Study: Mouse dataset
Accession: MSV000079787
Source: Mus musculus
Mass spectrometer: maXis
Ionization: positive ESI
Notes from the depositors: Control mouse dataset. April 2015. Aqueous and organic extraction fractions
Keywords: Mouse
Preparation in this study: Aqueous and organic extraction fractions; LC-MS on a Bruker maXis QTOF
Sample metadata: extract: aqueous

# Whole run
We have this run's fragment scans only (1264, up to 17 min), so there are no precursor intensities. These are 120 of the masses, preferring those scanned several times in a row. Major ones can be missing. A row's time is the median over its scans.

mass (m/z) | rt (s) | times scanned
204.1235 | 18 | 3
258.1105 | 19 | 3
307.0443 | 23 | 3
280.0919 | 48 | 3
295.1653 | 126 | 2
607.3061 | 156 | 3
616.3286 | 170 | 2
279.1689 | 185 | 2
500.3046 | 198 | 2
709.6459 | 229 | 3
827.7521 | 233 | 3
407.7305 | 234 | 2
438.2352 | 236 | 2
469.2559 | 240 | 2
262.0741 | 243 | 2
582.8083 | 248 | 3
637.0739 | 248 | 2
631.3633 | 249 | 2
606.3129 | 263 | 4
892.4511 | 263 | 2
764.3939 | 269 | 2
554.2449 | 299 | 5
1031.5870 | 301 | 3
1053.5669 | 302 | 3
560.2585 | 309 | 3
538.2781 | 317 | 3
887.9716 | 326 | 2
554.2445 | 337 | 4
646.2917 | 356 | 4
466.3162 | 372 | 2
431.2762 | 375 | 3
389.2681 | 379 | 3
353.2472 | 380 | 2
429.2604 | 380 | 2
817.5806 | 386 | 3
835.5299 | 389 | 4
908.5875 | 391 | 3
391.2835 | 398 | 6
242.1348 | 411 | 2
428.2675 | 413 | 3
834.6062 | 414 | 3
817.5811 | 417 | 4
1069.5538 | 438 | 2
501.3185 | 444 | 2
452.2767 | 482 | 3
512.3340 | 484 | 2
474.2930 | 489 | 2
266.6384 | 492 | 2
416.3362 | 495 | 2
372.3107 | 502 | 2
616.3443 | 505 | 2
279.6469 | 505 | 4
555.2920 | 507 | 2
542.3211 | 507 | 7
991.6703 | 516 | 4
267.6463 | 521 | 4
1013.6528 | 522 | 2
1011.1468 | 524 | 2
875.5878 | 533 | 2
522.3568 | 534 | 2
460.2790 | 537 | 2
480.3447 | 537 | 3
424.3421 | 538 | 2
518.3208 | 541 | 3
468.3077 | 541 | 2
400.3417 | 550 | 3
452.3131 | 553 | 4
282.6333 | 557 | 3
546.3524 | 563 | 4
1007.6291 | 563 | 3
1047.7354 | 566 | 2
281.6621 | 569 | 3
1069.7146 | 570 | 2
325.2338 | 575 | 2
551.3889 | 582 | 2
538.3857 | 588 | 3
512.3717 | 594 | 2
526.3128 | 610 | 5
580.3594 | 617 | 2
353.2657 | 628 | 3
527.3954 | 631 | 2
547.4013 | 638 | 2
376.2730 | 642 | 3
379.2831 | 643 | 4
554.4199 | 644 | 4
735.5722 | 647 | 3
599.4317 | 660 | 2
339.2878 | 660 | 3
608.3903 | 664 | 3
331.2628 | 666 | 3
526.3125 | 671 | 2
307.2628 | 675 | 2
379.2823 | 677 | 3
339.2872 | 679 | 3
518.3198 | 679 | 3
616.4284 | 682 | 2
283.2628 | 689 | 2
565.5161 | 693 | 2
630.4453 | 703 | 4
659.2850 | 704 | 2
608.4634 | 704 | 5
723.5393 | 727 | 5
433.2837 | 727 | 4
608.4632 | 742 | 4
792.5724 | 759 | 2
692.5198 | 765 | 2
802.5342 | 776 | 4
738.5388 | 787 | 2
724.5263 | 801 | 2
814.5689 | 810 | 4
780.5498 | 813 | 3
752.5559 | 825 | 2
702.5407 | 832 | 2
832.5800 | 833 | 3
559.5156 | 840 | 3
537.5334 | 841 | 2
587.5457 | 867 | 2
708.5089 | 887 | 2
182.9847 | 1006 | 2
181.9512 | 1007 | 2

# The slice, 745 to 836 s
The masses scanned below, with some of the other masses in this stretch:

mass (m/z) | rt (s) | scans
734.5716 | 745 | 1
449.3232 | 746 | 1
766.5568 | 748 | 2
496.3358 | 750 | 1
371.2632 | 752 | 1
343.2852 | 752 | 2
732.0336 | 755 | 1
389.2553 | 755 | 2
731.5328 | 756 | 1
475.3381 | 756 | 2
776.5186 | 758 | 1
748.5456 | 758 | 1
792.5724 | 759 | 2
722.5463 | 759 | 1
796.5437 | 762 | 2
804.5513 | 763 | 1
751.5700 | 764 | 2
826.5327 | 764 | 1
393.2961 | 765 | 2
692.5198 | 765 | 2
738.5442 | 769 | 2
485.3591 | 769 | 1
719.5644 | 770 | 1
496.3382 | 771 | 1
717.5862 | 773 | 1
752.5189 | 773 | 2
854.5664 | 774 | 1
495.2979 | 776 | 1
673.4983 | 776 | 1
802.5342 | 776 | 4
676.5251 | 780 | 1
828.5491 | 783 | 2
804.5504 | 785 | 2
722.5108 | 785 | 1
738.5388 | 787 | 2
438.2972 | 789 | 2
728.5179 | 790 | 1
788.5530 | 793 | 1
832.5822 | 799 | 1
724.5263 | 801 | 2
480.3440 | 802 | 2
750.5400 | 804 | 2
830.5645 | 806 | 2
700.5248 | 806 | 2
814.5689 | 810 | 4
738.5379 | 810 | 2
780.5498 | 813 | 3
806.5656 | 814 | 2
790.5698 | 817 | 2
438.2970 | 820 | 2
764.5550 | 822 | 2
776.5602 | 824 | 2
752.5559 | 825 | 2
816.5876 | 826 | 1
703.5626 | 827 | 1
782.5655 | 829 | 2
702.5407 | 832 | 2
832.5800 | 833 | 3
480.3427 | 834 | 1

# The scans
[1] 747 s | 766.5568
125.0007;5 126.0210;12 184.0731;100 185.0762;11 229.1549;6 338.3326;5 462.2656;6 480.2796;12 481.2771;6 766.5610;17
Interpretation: Ion formula probably C40H81NO10P+. (p = 0.56).
Assigned peaks: m/z 125.0007 C2H6O4P+ | m/z 184.0731 C5H15NO4P+ | m/z 766.5610 C40H81NO10P+ precursor

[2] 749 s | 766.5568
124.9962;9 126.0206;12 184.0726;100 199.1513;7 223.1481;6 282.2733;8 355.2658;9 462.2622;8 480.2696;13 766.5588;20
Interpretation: Ion formula probably C40H81NO10P+. (p = 0.54).
Assigned peaks: m/z 184.0726 C5H15NO4P+ | m/z 223.1481 C17H19+ | m/z 480.2696 C22H43NO8P+ | m/z 766.5588 C40H81NO10P+ precursor

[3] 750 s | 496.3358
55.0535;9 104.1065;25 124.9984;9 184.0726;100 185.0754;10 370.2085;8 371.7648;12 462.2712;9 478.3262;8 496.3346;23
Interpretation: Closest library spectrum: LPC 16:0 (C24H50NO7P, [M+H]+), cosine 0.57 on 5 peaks; too weak to name it. No formula scored well. Fragments with one fitting formula: 104.1065 C5H14NO+, 55.0535 C4H7+.

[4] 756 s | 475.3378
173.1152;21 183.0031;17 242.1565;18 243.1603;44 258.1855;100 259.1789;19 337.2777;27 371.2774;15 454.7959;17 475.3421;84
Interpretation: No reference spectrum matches. No formula scored well.

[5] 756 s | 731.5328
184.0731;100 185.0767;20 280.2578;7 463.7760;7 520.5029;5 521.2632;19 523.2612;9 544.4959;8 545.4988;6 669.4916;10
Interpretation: Ion formula probably C39H76N2O8P+.
Assigned peaks: m/z 184.0731 C5H15NO4P+ | m/z 669.4916 C37H70N2O6P+ loss of C2H6O2

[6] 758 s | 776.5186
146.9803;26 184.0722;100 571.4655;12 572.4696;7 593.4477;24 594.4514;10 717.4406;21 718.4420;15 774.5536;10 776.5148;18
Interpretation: Ion formula probably C42H76NNaO8P+. (p = 0.75). Likely class: Glycerophospholipids.
Assigned peaks: m/z 146.9803 C2H5NaO4P+ | m/z 717.4406 C39H67NaO8P+ loss of C3H9N | m/z 718.4420 C38H66NNaO8P+ loss of C4H10 | m/z 776.5148 C42H76NNaO8P+ precursor

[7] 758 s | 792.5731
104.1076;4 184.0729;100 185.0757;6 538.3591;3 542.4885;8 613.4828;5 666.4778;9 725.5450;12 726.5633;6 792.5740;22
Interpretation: Ion formula probably C42H83NO10P+. (p = 0.86). Likely class: Glycerophospholipids.
Assigned peaks: m/z 184.0729 C5H15NO4P+ | m/z 726.5633 C38H81NO9P+ loss of C4H2O | m/z 792.5740 C42H83NO10P+ precursor

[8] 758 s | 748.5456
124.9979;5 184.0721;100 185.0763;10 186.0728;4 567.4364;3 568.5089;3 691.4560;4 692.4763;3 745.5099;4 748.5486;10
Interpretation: A weak lead: PC 32:1;O, C40H78NO9P, [M+H]+. (p = 0.56).
Assigned peaks: m/z 124.9979 C2H6O4P+ | m/z 184.0721 C5H15NO4P+ | m/z 748.5486 C40H79NO9P+ precursor

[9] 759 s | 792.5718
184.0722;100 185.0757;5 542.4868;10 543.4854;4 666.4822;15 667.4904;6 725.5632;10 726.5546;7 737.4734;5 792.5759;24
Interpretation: Ion formula probably C42H83NO10P+. (p = 0.84). Likely class: Glycerophospholipids.
Assigned peaks: m/z 184.0722 C5H15NO4P+ | m/z 667.4904 C35H72O9P+ loss of C7H11NO | m/z 725.5632 C39H82O9P+ loss of C3HNO | m/z 792.5759 C42H83NO10P+ precursor

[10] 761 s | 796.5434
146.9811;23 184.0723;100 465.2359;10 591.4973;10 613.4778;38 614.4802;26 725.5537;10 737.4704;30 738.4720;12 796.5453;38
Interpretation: Ion formula probably C42H80NNaO9P+. (p = 0.64).
Assigned peaks: m/z 146.9811 C2H5NaO4P+ | m/z 465.2359 C23H39NaO6P+ | m/z 737.4704 C39H71NaO9P+ loss of C3H9N | m/z 796.5453 C42H80NNaO9P+ precursor

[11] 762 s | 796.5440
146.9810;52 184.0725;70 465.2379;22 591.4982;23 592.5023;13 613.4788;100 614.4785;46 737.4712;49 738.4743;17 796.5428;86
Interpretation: Probably PC 34:2;O, C42H80NO9P, as [M+Na]+. (p = 0.76).
Assigned peaks: m/z 146.9810 C2H5NaO4P+ | m/z 465.2379 C23H39NaO6P+ | m/z 737.4712 C39H71NaO9P+ loss of C3H9N | m/z 796.5428 C42H80NNaO9P+ precursor

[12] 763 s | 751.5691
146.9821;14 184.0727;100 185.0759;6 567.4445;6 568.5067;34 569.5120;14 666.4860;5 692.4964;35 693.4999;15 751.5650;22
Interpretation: Ion formula probably C41H81N2NaO6P+. (p = 0.57).
Assigned peaks: m/z 666.4860 C36H70NNaO6P+ loss of C5H11N | m/z 692.4964 C38H72NNaO6P+ loss of C3H9N | m/z 751.5650 C41H81N2NaO6P+ precursor

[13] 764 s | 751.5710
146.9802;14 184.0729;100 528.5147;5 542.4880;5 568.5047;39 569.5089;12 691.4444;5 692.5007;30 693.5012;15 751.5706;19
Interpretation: Ion formula probably C41H81N2NaO6P+. (p = 0.57).
Assigned peaks: m/z 528.5147 C36H66NO+ | m/z 692.5007 C38H72NNaO6P+ loss of C3H9N | m/z 751.5706 C41H81N2NaO6P+ precursor

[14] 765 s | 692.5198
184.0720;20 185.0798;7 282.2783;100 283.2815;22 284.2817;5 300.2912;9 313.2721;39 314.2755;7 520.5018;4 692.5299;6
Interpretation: [M+H]+ of C37H74NO8P; a weak lead is LNAPE 16:0/N-16:0, CCCCCCCCCCCCCCCC(=O)NCCOP(=O)(O)OCC(O)COC(=O)CCCCCCCCCCCCCCC or something close to it. (p = 0.53). Likely class: Glycerophospholipids.
Assigned peaks: m/z 184.0720 C5H15NO4P+ | m/z 185.0798 C9H13O4+ | m/z 282.2783 C18H36NO+ | m/z 300.2912 C18H38NO2+ | m/z 313.2721 C19H37O3+

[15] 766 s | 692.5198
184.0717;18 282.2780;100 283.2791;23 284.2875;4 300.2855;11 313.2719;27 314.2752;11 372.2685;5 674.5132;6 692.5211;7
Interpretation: [M+H]+ of C37H74NO8P; a weak lead is LNAPE 16:0/N-16:0, CCCCCCCCCCCCCCCC(=O)NCCOP(=O)(O)OCC(O)COC(=O)CCCCCCCCCCCCCCC or something close to it. (p = 0.55). Likely class: Glycerophospholipids.
Assigned peaks: m/z 184.0717 C5H15NO4P+ | m/z 282.2780 C18H36NO+ | m/z 313.2719 C19H37O3+ | m/z 372.2685 C27H34N+ | m/z 674.5132 C37H73NO7P+ loss of H2O | m/z 692.5211 C37H75NO8P+ precursor

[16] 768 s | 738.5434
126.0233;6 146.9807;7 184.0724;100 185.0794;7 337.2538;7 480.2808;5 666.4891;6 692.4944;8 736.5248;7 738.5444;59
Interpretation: Probably PC O-34:5, C42H76NO7P, as [M+H]+. (p = 0.76).
Assigned peaks: m/z 184.0724 C5H15NO4P+ | m/z 185.0794 C9H13O4+ | m/z 337.2538 C24H33O+ | m/z 480.2808 C26H43NO5P+ | m/z 666.4891 C38H69NO6P+ loss of C4H8O | m/z 692.4944 C40H71NO6P+ loss of C2H6O | m/z 738.5444 C42H77NO7P+ precursor

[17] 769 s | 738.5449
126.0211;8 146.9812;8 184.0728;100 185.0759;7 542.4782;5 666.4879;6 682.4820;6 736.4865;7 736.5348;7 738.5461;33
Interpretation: Ion C42H77NO7P+, likely [M+H]+ of C42H76NO7P; structure open. (p = 0.76). Likely class: Glycerophospholipids.
Assigned peaks: m/z 184.0728 C5H15NO4P+ | m/z 666.4879 C38H69NO6P+ loss of C4H8O | m/z 682.4820 C38H69NO7P+ loss of C4H8 | m/z 738.5461 C42H77NO7P+ precursor

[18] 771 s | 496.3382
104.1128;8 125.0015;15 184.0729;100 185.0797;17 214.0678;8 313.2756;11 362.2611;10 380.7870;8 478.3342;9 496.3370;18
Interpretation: The ion is C24H51NO7P+. (p = 0.97).
Assigned peaks: m/z 184.0729 C5H15NO4P+ | m/z 185.0797 C9H13O4+ | m/z 496.3370 C24H51NO7P+ precursor

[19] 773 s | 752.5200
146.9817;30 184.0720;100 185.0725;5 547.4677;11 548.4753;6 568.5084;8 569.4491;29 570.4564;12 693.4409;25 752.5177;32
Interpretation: Ion formula probably C42H75NO8P+. (p = 0.50).
Assigned peaks: m/z 184.0720 C5H15NO4P+ | m/z 547.4677 C35H63O4+ | m/z 568.5084 C38H66NO2+ loss of C4H9O6P | m/z 693.4409 C39H66O8P+ loss of C3H9N | m/z 752.5177 C42H75NO8P+ precursor

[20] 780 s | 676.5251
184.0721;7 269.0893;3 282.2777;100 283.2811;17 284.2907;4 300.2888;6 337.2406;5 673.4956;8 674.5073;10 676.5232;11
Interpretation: Probably PC O-29:1, C37H74NO7P, as [M+H]+. (p = 0.76).
Assigned peaks: m/z 184.0721 C5H15NO4P+ | m/z 282.2777 C18H36NO+ | m/z 300.2888 C18H38NO2+ | m/z 676.5232 C37H75NO7P+ precursor

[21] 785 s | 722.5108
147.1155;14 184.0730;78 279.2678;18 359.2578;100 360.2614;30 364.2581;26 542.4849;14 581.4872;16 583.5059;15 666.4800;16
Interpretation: The ion is C41H73NO7P+. (p = 1.00). Likely class: Glycerophospholipids.
Assigned peaks: m/z 147.1155 C11H15+ | m/z 184.0730 C5H15NO4P+ | m/z 279.2678 C19H35O+ | m/z 359.2578 C23H35O3+ | m/z 364.2581 C18H39NO4P+ | m/z 583.5059 C39H67O3+ loss of C2H6NO4P | m/z 666.4800 C38H69NO6P+ loss of C3H4O

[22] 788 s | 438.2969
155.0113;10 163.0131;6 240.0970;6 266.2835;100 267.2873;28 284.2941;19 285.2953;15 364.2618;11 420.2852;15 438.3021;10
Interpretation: Ion C21H45NO6P+, likely [M+H]+ of C21H44NO6P; structure open. (p = 0.93). Likely class: Glycerophospholipids.
Assigned peaks: m/z 240.0970 C8H19NO5P+ loss of C13H26O | m/z 266.2835 C18H36N+ loss of C3H9O6P | m/z 284.2941 C18H38NO+ loss of C3H7O5P | m/z 364.2618 C18H39NO4P+ loss of C3H6O2 | m/z 420.2852 C21H43NO5P+ loss of H2O

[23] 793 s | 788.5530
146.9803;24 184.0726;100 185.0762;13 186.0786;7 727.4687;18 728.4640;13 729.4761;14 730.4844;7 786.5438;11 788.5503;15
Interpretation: Ion formula probably C44H80NNaO7P+. (p = 0.58). Likely class: Glycerophospholipids.
Assigned peaks: m/z 146.9803 C2H5NaO4P+ | m/z 729.4761 C41H71NaO7P+ loss of C3H9N

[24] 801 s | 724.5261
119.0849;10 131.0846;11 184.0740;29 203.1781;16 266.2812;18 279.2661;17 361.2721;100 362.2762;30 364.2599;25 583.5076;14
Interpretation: The ion is C41H75NO7P+. (p = 1.00). Likely class: Glycerophospholipids.
Assigned peaks: m/z 119.0849 C9H11+ | m/z 131.0846 C10H11+ | m/z 203.1781 C15H23+ | m/z 266.2812 C18H36N+ | m/z 279.2661 C19H35O+ | m/z 361.2721 C23H37O3+ | m/z 583.5076 C39H67O3+ loss of C2H8NO4P

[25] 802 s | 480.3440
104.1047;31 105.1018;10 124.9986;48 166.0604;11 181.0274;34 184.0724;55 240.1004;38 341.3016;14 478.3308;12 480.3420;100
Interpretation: Ion C24H51NO6P+, likely [M+H]+ of C24H50NO6P; structure open.

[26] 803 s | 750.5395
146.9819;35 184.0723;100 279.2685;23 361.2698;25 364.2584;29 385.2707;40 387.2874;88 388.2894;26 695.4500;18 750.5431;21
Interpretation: The ion is C43H77NO7P+. (p = 0.99). Likely class: Glycerophospholipids.
Assigned peaks: m/z 184.0723 C5H15NO4P+ | m/z 279.2685 C19H35O+ | m/z 361.2698 C23H37O3+ | m/z 364.2584 C18H39NO4P+ | m/z 387.2874 C25H39O3+ | m/z 750.5431 C43H77NO7P+ precursor

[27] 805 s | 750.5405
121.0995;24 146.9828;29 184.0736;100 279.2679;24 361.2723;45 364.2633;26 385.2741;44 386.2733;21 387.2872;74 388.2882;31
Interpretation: Ion formula probably C43H77NO7P+. (p = 0.79). Likely class: Glycerophospholipids.
Assigned peaks: m/z 121.0995 C9H13+ | m/z 146.9828 C4H4O4P+ | m/z 279.2679 C19H35O+ | m/z 361.2723 C23H37O3+ | m/z 364.2633 C25H34NO+ | m/z 385.2741 C25H37O3+ | m/z 387.2872 C25H39O3+

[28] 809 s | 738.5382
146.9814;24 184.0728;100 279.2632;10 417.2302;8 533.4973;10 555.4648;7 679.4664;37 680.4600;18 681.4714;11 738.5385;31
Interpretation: A weak lead: PC O-34:5, C42H76NO7P, [M+H]+. A better scan would help confirm this. (p = 0.70).
Assigned peaks: m/z 184.0728 C5H15NO4P+ | m/z 679.4664 C39H68O7P+ loss of C3H9N | m/z 680.4600 C38H67NO7P+ loss of C4H10 | m/z 738.5385 C42H77NO7P+ precursor

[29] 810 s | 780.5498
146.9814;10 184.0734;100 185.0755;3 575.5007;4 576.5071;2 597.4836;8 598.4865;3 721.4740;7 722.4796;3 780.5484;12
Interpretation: Ion formula probably C42H80NNaO8P+. (p = 0.62). Likely class: Glycerophospholipids.
Assigned peaks: m/z 146.9814 C2H5NaO4P+ | m/z 721.4740 C39H71NaO8P+ loss of C3H9N | m/z 780.5484 C42H80NNaO8P+ precursor

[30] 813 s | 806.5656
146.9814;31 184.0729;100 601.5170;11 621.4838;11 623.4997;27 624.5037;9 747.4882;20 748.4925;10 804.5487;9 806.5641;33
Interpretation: Ion C46H81NO8P+, likely [M+H]+ of C46H80NO8P; structure open. (p = 0.91). Likely class: Glycerophospholipids.
Assigned peaks: m/z 184.0729 C5H15NO4P+ | m/z 601.5170 C39H69O4+ | m/z 747.4882 C43H72O8P+ loss of C3H9N | m/z 806.5641 C46H81NO8P+ precursor

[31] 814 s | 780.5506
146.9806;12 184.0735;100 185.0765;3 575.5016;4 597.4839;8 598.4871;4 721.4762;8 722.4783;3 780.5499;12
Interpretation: Ion formula probably C42H80NNaO8P+. (p = 0.62). Likely class: Glycerophospholipids.
Assigned peaks: m/z 146.9806 C2H5NaO4P+ | m/z 721.4762 C39H71NaO8P+ loss of C3H9N | m/z 780.5499 C42H80NNaO8P+ precursor

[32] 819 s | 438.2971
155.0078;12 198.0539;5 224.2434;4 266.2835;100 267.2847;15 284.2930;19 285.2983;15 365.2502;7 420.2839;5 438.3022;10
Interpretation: Probably LPE O-16:1, C21H44NO6P, as [M+H]+. (p = 0.76).
Assigned peaks: m/z 266.2835 C18H36N+ loss of C3H9O6P | m/z 284.2930 C18H38NO+ loss of C3H7O5P | m/z 420.2839 C21H43NO5P+ loss of H2O

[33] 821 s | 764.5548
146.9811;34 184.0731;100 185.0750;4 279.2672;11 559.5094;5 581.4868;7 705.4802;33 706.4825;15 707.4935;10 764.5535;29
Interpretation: Ion formula probably C42H80NNaO7P+. (p = 0.64).
Assigned peaks: m/z 146.9811 C2H5NaO4P+ | m/z 705.4802 C39H71NaO7P+ loss of C3H9N | m/z 707.4935 C39H73NaO7P+ loss of C3H7N | m/z 764.5535 C42H80NNaO7P+ precursor

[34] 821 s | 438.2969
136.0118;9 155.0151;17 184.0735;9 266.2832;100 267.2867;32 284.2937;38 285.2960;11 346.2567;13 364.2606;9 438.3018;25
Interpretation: Ion C21H45NO6P+, likely [M+H]+ of C21H44NO6P; structure open. (p = 0.72).
Assigned peaks: m/z 266.2832 C18H36N+ loss of C3H9O6P | m/z 284.2937 C18H38NO+ loss of C3H7O5P | m/z 364.2606 C18H39NO4P+ loss of C3H6O2

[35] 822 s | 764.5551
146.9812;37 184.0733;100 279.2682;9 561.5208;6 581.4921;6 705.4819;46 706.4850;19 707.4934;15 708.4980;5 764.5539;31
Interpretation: Ion formula probably C42H80NNaO7P+. (p = 0.64).
Assigned peaks: m/z 146.9812 C2H5NaO4P+ | m/z 279.2682 C19H35O+ | m/z 705.4819 C39H71NaO7P+ loss of C3H9N | m/z 707.4934 C39H73NaO7P+ loss of C3H7N | m/z 764.5539 C42H80NNaO7P+ precursor

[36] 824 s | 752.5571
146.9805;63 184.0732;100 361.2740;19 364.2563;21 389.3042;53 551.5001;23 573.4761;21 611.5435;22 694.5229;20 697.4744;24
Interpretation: Ion formula probably C43H79NO7P+. (p = 0.76). Likely class: Glycerophospholipids.
Assigned peaks: m/z 361.2740 C23H37O3+ | m/z 364.2563 C18H39NO4P+ | m/z 389.3042 C25H41O3+ | m/z 551.5001 C35H67O4+

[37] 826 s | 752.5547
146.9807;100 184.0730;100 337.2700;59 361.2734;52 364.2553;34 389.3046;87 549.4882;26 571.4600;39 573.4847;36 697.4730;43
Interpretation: Ion formula probably C43H79NO7P+. (p = 0.61).
Assigned peaks: m/z 184.0730 C5H15NO4P+ | m/z 337.2700 C21H37O3+ | m/z 361.2734 C23H37O3+ | m/z 389.3046 C25H41O3+ | m/z 573.4847 C37H65O4+ loss of C6H14NO3P

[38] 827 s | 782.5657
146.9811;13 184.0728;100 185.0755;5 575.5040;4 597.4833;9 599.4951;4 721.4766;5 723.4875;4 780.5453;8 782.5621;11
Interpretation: Ion formula probably C44H81NO8P+. (p = 0.70). Likely class: Glycerophospholipids.
Assigned peaks: m/z 184.0728 C5H15NO4P+ | m/z 723.4875 C41H72O8P+ loss of C3H9N | m/z 782.5621 C44H81NO8P+ precursor

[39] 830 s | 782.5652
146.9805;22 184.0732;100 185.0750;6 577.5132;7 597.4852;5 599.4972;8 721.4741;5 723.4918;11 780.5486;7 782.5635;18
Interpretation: The ion is C42H82NNaO8P+. (p = 0.97). Likely class: Glycerophospholipids.
Assigned peaks: m/z 146.9805 C2H5NaO4P+ | m/z 723.4918 C39H73NaO8P+ loss of C3H9N | m/z 782.5635 C42H82NNaO8P+ precursor

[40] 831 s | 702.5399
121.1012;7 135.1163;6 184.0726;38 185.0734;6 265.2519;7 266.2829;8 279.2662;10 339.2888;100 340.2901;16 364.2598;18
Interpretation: The ion is C39H77NO7P+. (p = 1.00). Likely class: Glycerophospholipids.
Assigned peaks: m/z 121.1012 C9H13+ | m/z 135.1163 C10H15+ | m/z 184.0726 C5H15NO4P+ | m/z 265.2519 C18H33O+ | m/z 266.2829 C18H36N+ | m/z 279.2662 C19H35O+ | m/z 339.2888 C21H39O3+

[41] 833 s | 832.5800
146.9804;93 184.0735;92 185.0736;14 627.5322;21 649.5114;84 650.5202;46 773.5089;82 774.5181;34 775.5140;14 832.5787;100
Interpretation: Ion formula probably C46H84NNaO8P+. (p = 0.61). Likely class: Glycerophospholipids.
Assigned peaks: m/z 146.9804 C2H5NaO4P+ | m/z 773.5089 C43H75NaO8P+ loss of C3H9N | m/z 832.5787 C46H84NNaO8P+ precursor

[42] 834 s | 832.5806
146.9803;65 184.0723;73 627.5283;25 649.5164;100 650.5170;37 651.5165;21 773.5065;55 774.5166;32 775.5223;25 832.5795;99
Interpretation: Ion formula probably C46H84NNaO8P+. (p = 0.61). Likely class: Glycerophospholipids.
Assigned peaks: m/z 146.9803 C2H5NaO4P+ | m/z 773.5065 C43H75NaO8P+ loss of C3H9N | m/z 775.5223 C43H77NaO8P+ loss of C3H7N | m/z 832.5795 C46H84NNaO8P+ precursor

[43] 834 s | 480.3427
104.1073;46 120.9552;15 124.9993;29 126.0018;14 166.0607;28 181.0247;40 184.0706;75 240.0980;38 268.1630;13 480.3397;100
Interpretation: The ion is C24H51NO6P+. (p = 0.96). Likely class: Glycerophospholipids.
Assigned peaks: m/z 104.1073 C5H14NO+ | m/z 124.9993 C2H6O4P+ | m/z 166.0607 C5H13NO3P+ | m/z 181.0247 C5H10O5P+ | m/z 240.0980 C8H19NO5P+ | m/z 480.3397 C24H51NO6P+ precursor

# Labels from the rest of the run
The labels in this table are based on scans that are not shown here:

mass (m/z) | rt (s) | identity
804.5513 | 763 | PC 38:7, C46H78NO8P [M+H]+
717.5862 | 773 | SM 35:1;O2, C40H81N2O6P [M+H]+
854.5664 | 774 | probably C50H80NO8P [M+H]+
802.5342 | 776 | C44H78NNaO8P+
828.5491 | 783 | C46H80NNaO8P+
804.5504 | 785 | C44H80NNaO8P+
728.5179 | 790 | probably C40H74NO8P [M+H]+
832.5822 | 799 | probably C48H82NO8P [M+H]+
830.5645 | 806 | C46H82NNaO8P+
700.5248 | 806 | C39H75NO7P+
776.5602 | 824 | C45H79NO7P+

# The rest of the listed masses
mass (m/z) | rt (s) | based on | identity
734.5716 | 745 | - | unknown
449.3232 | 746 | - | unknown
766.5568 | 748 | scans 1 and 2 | tentatively C40H81NO10P+
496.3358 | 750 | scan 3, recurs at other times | unknown (perhaps background, or a peak's tail)
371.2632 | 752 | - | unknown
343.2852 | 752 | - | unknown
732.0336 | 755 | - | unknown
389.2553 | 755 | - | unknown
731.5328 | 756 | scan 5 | tentatively C39H76N2O8P+
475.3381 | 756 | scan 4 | unknown
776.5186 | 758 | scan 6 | tentatively C42H76NNaO8P+
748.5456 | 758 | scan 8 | tentatively PC 32:1;O, C40H78NO9P [M+H]+
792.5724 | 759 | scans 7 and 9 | tentatively C42H83NO10P+
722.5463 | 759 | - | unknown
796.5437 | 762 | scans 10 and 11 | likely PC 34:2;O, C42H80NO9P [M+Na]+
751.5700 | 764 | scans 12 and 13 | tentatively C41H81N2NaO6P+
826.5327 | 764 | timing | probably [M+Na]+ of the molecule that gives 804.5513 (PC 38:7)
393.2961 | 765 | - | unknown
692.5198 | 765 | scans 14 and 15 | tentatively LNAPE 16:0/N-16:0 or an isomer, C37H74NO8P [M+H]+
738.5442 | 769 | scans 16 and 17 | likely PC O-34:5, C42H76NO7P [M+H]+
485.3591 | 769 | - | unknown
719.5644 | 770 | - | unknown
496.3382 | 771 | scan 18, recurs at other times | C24H51NO7P+ (perhaps background, or a peak's tail)
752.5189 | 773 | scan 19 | tentatively C42H75NO8P+
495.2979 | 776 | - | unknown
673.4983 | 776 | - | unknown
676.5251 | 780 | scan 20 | likely PC O-29:1, C37H74NO7P [M+H]+
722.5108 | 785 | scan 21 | C41H73NO7P+
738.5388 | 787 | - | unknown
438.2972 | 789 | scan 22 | probably C21H44NO6P [M+H]+
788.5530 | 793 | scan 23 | tentatively C44H80NNaO7P+
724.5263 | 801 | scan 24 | C41H75NO7P+
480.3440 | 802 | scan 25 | probably C24H50NO6P [M+H]+
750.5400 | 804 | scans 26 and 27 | C43H77NO7P+
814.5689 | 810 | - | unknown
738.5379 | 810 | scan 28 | tentatively PC O-34:5, C42H76NO7P [M+H]+
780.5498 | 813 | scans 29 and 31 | tentatively C42H80NNaO8P+
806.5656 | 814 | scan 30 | probably C46H80NO8P [M+H]+
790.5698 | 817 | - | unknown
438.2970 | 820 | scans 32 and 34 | likely LPE O-16:1, C21H44NO6P [M+H]+
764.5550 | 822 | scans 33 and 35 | tentatively C42H80NNaO7P+
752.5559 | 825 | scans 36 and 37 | tentatively C43H79NO7P+
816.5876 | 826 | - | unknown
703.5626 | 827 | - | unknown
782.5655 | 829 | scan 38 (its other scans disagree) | tentatively C44H81NO8P+
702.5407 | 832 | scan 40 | C39H77NO7P+
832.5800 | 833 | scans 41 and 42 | tentatively C46H84NNaO8P+
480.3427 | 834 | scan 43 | C24H51NO6P+

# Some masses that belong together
- At 763 s, 2 masses probably come from one molecule, PC 38:7 (C46H78NO8P): 804.5513 [M+H]+ and 826.5327 [M+Na]+.